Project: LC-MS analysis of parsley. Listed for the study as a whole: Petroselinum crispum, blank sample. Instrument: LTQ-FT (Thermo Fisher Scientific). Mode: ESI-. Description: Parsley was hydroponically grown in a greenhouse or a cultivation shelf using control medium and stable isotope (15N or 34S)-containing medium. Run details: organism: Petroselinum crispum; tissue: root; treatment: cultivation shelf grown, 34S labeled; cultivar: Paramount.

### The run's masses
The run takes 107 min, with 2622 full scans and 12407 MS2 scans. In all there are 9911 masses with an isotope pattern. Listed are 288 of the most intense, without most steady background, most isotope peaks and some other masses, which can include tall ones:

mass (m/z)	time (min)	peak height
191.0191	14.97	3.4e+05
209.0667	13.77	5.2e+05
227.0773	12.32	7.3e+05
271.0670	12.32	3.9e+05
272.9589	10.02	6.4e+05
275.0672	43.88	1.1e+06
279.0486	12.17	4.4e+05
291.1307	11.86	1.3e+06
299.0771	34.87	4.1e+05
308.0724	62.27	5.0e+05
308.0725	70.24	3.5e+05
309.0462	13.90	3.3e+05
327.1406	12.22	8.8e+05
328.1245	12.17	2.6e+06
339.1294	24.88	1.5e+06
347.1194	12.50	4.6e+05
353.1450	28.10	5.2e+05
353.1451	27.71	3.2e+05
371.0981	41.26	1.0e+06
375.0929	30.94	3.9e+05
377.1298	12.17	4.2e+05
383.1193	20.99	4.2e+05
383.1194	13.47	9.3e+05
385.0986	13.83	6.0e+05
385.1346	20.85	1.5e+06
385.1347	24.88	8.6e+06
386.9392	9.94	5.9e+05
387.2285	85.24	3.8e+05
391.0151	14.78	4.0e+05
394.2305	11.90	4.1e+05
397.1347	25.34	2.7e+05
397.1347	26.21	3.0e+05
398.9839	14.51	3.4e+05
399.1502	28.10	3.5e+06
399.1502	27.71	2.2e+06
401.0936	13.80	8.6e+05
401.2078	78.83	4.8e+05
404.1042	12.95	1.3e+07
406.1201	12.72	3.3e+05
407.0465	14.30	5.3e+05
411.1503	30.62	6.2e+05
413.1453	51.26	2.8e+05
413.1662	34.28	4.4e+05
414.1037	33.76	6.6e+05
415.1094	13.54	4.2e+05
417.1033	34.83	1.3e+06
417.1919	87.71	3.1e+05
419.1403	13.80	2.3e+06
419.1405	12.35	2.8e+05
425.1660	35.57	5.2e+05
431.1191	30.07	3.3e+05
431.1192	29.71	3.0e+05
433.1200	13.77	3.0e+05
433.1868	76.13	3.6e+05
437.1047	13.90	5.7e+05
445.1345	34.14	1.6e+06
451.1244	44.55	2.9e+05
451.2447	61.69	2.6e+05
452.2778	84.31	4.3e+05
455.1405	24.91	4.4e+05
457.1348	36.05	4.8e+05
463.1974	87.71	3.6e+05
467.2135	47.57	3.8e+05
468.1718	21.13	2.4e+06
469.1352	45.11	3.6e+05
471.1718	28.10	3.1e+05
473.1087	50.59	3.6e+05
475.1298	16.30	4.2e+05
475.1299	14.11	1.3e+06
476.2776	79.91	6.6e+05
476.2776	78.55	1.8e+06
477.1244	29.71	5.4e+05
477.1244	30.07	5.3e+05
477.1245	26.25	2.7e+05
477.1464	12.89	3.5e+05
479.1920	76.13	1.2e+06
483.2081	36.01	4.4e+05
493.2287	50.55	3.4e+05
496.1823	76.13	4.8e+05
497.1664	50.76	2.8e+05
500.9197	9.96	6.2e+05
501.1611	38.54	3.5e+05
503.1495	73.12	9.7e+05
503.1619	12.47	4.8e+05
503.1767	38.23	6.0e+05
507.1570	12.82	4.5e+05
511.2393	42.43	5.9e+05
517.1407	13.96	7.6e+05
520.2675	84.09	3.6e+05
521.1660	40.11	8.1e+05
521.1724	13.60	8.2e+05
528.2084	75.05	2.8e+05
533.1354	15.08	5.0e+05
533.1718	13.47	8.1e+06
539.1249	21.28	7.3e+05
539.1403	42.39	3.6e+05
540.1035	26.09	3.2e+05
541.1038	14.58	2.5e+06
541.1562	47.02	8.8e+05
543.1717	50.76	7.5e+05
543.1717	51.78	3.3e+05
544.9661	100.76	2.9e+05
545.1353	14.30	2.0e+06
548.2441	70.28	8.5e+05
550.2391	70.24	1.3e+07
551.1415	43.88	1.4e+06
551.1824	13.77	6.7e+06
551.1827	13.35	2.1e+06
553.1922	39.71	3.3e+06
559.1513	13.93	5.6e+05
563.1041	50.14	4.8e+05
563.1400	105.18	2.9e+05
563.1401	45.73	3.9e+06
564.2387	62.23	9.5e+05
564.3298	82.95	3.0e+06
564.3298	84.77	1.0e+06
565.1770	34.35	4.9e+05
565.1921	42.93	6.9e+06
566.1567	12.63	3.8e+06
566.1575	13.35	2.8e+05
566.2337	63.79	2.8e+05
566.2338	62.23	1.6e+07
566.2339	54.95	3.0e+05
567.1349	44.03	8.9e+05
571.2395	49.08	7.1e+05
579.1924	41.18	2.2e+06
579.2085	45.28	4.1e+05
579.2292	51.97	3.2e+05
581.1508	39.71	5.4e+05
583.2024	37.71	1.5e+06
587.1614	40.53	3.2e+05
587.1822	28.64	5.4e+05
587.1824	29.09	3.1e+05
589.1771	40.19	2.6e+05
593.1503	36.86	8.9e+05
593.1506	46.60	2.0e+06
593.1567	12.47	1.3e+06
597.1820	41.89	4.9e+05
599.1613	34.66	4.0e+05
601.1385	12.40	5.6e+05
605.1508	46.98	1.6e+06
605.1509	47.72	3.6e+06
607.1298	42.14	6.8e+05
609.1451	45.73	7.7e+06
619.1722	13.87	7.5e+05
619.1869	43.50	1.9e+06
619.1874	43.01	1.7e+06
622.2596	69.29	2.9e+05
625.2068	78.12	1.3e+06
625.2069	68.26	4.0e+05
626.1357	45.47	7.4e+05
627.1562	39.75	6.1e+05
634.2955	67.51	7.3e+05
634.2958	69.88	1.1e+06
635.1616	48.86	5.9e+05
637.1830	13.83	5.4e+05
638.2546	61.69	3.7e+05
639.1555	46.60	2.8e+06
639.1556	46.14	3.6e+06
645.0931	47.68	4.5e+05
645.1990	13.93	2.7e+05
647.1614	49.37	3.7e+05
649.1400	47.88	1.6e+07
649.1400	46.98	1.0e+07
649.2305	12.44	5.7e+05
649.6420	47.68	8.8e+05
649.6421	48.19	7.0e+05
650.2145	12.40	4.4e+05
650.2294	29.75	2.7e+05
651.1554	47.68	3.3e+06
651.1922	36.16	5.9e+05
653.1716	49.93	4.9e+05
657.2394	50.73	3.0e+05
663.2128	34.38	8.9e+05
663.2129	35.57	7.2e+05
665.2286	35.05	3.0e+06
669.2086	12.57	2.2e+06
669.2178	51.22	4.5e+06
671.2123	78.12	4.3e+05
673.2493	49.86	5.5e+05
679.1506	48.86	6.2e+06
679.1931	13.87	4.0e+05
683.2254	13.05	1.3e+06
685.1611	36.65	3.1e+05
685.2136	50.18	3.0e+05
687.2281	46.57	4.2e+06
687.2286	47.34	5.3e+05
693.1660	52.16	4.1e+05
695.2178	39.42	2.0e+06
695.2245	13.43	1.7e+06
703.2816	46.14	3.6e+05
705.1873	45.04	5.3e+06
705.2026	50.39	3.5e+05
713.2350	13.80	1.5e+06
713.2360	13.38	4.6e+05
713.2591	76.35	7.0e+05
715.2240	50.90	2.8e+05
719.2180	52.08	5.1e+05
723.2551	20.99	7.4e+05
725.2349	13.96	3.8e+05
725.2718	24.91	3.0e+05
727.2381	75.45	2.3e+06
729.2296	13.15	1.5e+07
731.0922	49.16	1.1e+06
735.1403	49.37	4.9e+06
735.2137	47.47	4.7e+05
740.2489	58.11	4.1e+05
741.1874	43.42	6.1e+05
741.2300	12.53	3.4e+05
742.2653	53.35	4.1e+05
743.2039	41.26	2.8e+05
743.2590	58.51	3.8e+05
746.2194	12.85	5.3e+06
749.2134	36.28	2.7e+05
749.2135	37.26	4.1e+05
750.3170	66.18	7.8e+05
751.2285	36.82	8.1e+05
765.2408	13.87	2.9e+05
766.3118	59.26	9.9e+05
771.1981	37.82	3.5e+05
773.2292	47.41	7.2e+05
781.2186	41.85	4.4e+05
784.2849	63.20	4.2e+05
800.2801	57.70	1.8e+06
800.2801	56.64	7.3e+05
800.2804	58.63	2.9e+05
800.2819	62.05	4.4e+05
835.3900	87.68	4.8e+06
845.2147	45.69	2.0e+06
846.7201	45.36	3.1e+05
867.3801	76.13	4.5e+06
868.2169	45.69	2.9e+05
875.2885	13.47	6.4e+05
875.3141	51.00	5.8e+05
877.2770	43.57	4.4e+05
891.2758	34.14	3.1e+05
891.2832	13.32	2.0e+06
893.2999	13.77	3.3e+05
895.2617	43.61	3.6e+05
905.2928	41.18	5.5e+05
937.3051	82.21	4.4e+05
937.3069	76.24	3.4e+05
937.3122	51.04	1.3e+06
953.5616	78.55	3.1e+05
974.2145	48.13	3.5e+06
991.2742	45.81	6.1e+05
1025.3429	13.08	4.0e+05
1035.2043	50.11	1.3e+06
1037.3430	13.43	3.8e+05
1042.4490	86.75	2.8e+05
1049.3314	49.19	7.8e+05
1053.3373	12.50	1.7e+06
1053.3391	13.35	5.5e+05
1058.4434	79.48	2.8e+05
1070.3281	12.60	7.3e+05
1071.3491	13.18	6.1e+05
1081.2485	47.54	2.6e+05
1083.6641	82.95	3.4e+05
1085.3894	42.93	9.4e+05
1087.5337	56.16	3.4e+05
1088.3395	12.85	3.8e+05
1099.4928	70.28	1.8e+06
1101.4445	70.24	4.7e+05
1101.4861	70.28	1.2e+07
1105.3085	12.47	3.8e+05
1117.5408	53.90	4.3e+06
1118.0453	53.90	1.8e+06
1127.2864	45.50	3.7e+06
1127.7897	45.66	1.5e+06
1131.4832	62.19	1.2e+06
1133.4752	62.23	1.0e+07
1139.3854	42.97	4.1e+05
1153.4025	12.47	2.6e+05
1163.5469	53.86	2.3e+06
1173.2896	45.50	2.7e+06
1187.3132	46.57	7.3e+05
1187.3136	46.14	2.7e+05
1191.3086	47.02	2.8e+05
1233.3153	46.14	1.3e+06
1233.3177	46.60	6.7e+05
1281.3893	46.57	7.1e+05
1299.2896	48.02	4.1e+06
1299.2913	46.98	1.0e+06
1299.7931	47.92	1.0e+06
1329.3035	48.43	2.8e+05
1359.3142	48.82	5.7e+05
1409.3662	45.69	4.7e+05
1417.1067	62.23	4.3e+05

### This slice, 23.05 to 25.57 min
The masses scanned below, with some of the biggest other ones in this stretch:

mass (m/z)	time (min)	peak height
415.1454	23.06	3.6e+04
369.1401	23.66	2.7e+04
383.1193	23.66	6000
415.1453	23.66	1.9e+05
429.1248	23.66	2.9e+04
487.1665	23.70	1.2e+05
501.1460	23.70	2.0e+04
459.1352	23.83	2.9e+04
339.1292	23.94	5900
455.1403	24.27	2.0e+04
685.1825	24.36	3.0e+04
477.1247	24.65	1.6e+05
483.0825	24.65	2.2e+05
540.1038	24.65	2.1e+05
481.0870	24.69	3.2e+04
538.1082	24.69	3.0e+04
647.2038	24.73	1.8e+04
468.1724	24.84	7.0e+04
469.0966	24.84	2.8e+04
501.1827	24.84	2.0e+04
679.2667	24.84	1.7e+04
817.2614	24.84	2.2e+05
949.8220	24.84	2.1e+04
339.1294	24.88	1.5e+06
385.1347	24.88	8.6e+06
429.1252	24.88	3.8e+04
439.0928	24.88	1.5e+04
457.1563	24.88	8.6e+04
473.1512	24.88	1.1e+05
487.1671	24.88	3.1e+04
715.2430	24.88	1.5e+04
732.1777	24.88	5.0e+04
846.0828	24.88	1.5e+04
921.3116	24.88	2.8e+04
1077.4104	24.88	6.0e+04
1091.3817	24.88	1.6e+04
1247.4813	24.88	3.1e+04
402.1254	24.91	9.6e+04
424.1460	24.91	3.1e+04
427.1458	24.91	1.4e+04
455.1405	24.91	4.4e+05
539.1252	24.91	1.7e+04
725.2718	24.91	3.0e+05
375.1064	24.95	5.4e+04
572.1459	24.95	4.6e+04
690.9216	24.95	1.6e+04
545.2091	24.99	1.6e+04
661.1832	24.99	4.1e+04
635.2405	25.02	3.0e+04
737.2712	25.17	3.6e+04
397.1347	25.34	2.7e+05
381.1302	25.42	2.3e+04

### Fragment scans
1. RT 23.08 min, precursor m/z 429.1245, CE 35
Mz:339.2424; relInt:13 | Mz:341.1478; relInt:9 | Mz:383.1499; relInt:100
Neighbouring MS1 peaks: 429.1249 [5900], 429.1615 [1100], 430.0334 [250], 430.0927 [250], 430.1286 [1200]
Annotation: Formula candidates: C23H20F3N2OS- 0.65.

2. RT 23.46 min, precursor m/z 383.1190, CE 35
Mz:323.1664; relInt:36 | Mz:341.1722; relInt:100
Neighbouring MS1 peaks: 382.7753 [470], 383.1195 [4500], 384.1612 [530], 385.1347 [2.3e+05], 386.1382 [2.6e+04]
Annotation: Ion formula probably C14H23O12-. This ion alone may not settle the call. Much of the strong signal is not assigned to this ion.

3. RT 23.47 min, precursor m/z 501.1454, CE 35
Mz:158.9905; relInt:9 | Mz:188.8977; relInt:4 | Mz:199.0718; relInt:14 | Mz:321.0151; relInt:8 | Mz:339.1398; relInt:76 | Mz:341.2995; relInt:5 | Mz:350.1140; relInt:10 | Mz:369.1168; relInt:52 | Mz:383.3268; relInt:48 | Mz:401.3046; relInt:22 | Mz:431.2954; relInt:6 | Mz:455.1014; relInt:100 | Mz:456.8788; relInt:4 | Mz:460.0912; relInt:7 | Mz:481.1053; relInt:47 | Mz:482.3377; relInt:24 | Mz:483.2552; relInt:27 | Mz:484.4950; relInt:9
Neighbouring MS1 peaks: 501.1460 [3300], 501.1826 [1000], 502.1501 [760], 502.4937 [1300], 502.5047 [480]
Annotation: Formula candidates: C24H26FN4O3S2- 0.11.

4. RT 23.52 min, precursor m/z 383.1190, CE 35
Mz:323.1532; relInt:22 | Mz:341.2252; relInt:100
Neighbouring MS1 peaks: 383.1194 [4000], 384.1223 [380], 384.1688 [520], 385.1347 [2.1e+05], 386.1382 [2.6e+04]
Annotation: Ion formula probably C14H23O12-. This ion alone may not settle the call. Much of the strong signal is not assigned to this ion.

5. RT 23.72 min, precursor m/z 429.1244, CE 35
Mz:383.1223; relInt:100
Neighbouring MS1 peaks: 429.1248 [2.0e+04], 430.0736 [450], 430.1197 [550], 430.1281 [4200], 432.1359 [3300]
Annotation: Ion formula probably C15H25O14-. A better scan would help confirm this.

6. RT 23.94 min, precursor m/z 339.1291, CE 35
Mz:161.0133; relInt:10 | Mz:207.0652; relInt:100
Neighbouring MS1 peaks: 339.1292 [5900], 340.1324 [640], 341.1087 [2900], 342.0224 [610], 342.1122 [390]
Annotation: Composition C13H23O10-; not identified further. A better scan would help confirm this.

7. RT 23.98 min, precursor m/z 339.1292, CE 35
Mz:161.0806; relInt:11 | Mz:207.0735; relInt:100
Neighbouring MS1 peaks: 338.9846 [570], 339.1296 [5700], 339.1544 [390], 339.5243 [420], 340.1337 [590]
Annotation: Composition C13H23O10-; not identified further. A better scan would help confirm this.

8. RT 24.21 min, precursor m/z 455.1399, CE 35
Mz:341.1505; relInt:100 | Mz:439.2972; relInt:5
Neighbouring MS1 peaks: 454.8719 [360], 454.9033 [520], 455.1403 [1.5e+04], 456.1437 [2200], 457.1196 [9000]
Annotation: Formula candidates: C22H23N4O5S- 0.09.

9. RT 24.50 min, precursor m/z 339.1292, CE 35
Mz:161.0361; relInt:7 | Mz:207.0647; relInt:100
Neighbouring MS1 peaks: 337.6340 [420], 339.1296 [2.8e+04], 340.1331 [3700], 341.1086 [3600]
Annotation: Composition C13H23O10-; not identified further. A better scan would help confirm this.

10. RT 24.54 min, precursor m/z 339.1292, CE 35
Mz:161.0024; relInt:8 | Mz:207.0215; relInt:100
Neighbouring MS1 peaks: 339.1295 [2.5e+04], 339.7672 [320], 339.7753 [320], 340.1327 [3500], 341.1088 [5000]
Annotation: Composition C13H23O10-; not identified further. A better scan would help confirm this. Much of the strong signal is not assigned to this ion.

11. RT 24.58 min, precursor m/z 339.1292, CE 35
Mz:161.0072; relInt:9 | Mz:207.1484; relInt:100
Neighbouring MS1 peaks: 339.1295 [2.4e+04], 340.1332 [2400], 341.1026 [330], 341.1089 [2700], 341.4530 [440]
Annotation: Composition C13H23O10-; not identified further. A better scan would help confirm this. Much of the strong signal is not assigned to this ion.

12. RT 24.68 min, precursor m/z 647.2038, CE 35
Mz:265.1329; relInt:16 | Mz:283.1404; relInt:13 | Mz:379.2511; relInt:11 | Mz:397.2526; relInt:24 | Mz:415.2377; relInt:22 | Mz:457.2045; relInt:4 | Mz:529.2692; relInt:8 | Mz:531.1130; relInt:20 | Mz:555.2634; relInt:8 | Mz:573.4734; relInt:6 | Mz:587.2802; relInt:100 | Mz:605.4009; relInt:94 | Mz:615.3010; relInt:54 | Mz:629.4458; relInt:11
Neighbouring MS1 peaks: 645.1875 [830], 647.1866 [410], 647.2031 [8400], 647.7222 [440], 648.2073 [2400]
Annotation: Ion formula probably C24H39O20-. A better scan would help confirm this. Much of the strong signal is not assigned to this ion.

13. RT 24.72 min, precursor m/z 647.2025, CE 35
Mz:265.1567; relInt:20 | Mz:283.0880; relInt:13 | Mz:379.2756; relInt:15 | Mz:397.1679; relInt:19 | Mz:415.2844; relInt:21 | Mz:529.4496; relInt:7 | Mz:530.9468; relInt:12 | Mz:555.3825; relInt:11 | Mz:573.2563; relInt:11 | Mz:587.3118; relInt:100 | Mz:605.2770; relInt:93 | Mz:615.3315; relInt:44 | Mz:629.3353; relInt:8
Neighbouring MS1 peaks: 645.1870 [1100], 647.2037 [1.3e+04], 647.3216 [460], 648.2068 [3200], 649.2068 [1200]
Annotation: Ion formula probably C24H39O20-. A better scan would help confirm this. Much of the strong signal is not assigned to this ion.

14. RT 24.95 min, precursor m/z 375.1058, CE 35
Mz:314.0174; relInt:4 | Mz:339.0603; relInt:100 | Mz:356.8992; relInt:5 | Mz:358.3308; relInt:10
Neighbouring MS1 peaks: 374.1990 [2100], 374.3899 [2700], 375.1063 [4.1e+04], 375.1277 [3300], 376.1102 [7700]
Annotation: This mass peaks at the same time as that of scan 9, and the two masses fit one molecule, C13H24O10, as [M-H]- there and [M+Cl]- here. That would make the ion C13H24ClO10-.

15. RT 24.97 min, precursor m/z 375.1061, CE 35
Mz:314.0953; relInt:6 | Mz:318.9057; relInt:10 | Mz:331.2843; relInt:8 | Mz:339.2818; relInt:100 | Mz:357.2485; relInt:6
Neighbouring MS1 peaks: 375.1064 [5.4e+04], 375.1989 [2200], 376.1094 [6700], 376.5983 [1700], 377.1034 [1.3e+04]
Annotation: This mass peaks at the same time as that of scan 9, and together they fit one molecule, C13H24O10, as [M-H]- there and [M+Cl]- here. So this ion is probably C13H24ClO10-.

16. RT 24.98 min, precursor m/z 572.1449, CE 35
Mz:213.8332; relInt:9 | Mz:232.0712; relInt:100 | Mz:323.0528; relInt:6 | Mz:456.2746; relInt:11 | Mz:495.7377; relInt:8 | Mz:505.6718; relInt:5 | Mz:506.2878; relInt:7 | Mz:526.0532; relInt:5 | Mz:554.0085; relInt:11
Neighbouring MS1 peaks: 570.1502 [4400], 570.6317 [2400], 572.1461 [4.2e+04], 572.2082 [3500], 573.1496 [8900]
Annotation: Formula candidates: C24H32NO11P2- 0.18.

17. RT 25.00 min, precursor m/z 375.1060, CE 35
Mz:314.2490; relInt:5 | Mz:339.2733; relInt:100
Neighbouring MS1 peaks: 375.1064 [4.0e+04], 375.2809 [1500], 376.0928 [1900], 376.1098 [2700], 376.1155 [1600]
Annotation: This mass peaks at the same time as that of scan 9, and the two masses fit one molecule, C13H24O10, as [M-H]- there and [M+Cl]- here. So this ion is probably C13H24ClO10-.

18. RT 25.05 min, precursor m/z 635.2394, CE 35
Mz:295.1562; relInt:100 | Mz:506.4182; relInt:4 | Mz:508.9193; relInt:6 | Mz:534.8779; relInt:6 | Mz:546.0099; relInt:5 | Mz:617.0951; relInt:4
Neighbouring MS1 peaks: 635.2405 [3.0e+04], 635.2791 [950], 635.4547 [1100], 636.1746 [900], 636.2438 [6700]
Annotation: Formula candidates: C37H35N2O8- 0.21.

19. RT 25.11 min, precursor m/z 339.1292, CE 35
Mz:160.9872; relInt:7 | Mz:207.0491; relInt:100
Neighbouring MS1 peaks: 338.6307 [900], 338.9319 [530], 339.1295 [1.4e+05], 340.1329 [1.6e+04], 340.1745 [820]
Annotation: Composition C13H23O10-; not identified further. A better scan would help confirm this.

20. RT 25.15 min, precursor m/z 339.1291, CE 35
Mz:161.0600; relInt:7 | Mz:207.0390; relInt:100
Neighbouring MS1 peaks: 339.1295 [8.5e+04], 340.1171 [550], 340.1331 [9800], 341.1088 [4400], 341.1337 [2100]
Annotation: Composition C13H23O10-; not identified further. A better scan would help confirm this. Much of the strong signal is not assigned to this ion.

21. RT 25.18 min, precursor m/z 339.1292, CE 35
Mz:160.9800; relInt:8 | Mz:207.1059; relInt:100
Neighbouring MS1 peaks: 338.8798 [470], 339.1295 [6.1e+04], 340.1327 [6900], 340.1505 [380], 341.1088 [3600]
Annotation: Composition C13H23O10-; not identified further. A better scan would help confirm this. Much of the strong signal is not assigned to this ion.

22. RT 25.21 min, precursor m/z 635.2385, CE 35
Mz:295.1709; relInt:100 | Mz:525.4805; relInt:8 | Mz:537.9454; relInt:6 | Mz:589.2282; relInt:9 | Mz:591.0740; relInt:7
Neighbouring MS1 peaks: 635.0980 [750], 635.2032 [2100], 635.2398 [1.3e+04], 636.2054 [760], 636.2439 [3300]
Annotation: Formula candidates: C37H35N2O8- 0.09.

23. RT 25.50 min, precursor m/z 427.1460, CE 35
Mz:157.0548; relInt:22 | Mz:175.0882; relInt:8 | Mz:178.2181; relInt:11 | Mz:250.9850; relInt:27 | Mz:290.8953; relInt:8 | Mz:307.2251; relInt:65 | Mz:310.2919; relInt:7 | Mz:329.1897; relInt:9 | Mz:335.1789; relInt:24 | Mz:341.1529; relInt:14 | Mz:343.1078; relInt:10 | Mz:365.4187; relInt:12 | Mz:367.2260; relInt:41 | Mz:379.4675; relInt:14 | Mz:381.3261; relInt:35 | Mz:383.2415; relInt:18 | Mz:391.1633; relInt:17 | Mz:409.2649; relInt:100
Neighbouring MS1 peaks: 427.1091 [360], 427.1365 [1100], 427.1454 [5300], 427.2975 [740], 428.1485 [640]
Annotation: Ion formula probably C16H27O13-. A better scan would help confirm this. Much of the strong signal is not assigned to this ion.

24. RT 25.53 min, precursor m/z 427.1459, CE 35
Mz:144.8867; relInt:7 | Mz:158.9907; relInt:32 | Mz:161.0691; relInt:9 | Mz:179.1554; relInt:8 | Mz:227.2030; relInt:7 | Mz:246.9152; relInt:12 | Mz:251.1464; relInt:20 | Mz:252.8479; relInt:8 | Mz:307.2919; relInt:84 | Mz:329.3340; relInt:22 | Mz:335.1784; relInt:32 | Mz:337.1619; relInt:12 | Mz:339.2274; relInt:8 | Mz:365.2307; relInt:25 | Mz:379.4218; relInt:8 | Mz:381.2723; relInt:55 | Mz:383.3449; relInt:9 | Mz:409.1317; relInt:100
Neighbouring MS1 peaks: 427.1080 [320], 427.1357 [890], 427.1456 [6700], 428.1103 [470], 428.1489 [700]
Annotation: Ion formula probably C16H27O13-. A better scan would help confirm this. Much of the strong signal is not assigned to this ion.

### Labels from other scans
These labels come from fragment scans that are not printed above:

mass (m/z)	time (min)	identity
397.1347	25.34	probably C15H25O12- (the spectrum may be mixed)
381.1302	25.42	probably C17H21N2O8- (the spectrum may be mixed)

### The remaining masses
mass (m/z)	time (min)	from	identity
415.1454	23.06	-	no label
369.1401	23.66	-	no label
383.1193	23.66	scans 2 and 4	tentatively C14H23O12- (the spectrum may be mixed)
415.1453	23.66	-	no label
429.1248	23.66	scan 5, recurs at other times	tentatively C15H25O14- (perhaps background, or a peak's tail)
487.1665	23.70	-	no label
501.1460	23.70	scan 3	no label
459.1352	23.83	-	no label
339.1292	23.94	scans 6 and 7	probably C13H23O10-
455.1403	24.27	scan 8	no label
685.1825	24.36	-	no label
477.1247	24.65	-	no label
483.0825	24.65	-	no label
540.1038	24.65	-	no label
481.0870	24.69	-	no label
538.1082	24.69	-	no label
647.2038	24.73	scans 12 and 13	tentatively C24H39O20- (the spectrum may be mixed)
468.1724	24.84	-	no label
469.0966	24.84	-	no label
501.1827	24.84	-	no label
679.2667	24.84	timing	probably [2M-H]- of the molecule that gives 339.1294 (C13H24O10)
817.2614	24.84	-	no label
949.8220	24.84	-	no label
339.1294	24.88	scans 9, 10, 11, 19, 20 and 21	probably C13H23O10-, which with 385.1347, 375.1064, 402.1254 and 679.2667 fits [M-H]- of C13H24O10
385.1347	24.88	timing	probably [M+HCOO]- of the molecule that gives 339.1294 (C13H24O10)
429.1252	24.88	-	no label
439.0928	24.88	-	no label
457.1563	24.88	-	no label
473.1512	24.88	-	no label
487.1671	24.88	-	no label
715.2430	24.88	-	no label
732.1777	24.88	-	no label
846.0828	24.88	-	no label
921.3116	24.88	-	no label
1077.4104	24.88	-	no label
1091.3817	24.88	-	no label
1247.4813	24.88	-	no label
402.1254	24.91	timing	probably [M+NO3]- of the molecule that gives 339.1294 (C13H24O10)
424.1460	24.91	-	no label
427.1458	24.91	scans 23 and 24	tentatively C16H27O13- (the spectrum may be mixed)
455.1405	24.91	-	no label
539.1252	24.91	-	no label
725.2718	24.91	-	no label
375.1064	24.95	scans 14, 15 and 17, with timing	probably [M+Cl]- of the molecule that gives 339.1294 (C13H24O10)
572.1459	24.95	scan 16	no label
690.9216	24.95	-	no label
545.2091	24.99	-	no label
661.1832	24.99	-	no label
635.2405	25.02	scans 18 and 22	no label
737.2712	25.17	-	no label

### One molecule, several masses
- At 24.88 min, 5 masses probably come from one molecule, C13H24O10: 339.1294 [M-H]-, 385.1347 [M+HCOO]-, 375.1064 [M+Cl]-, 402.1254 [M+NO3]- and 679.2667 [2M-H]-.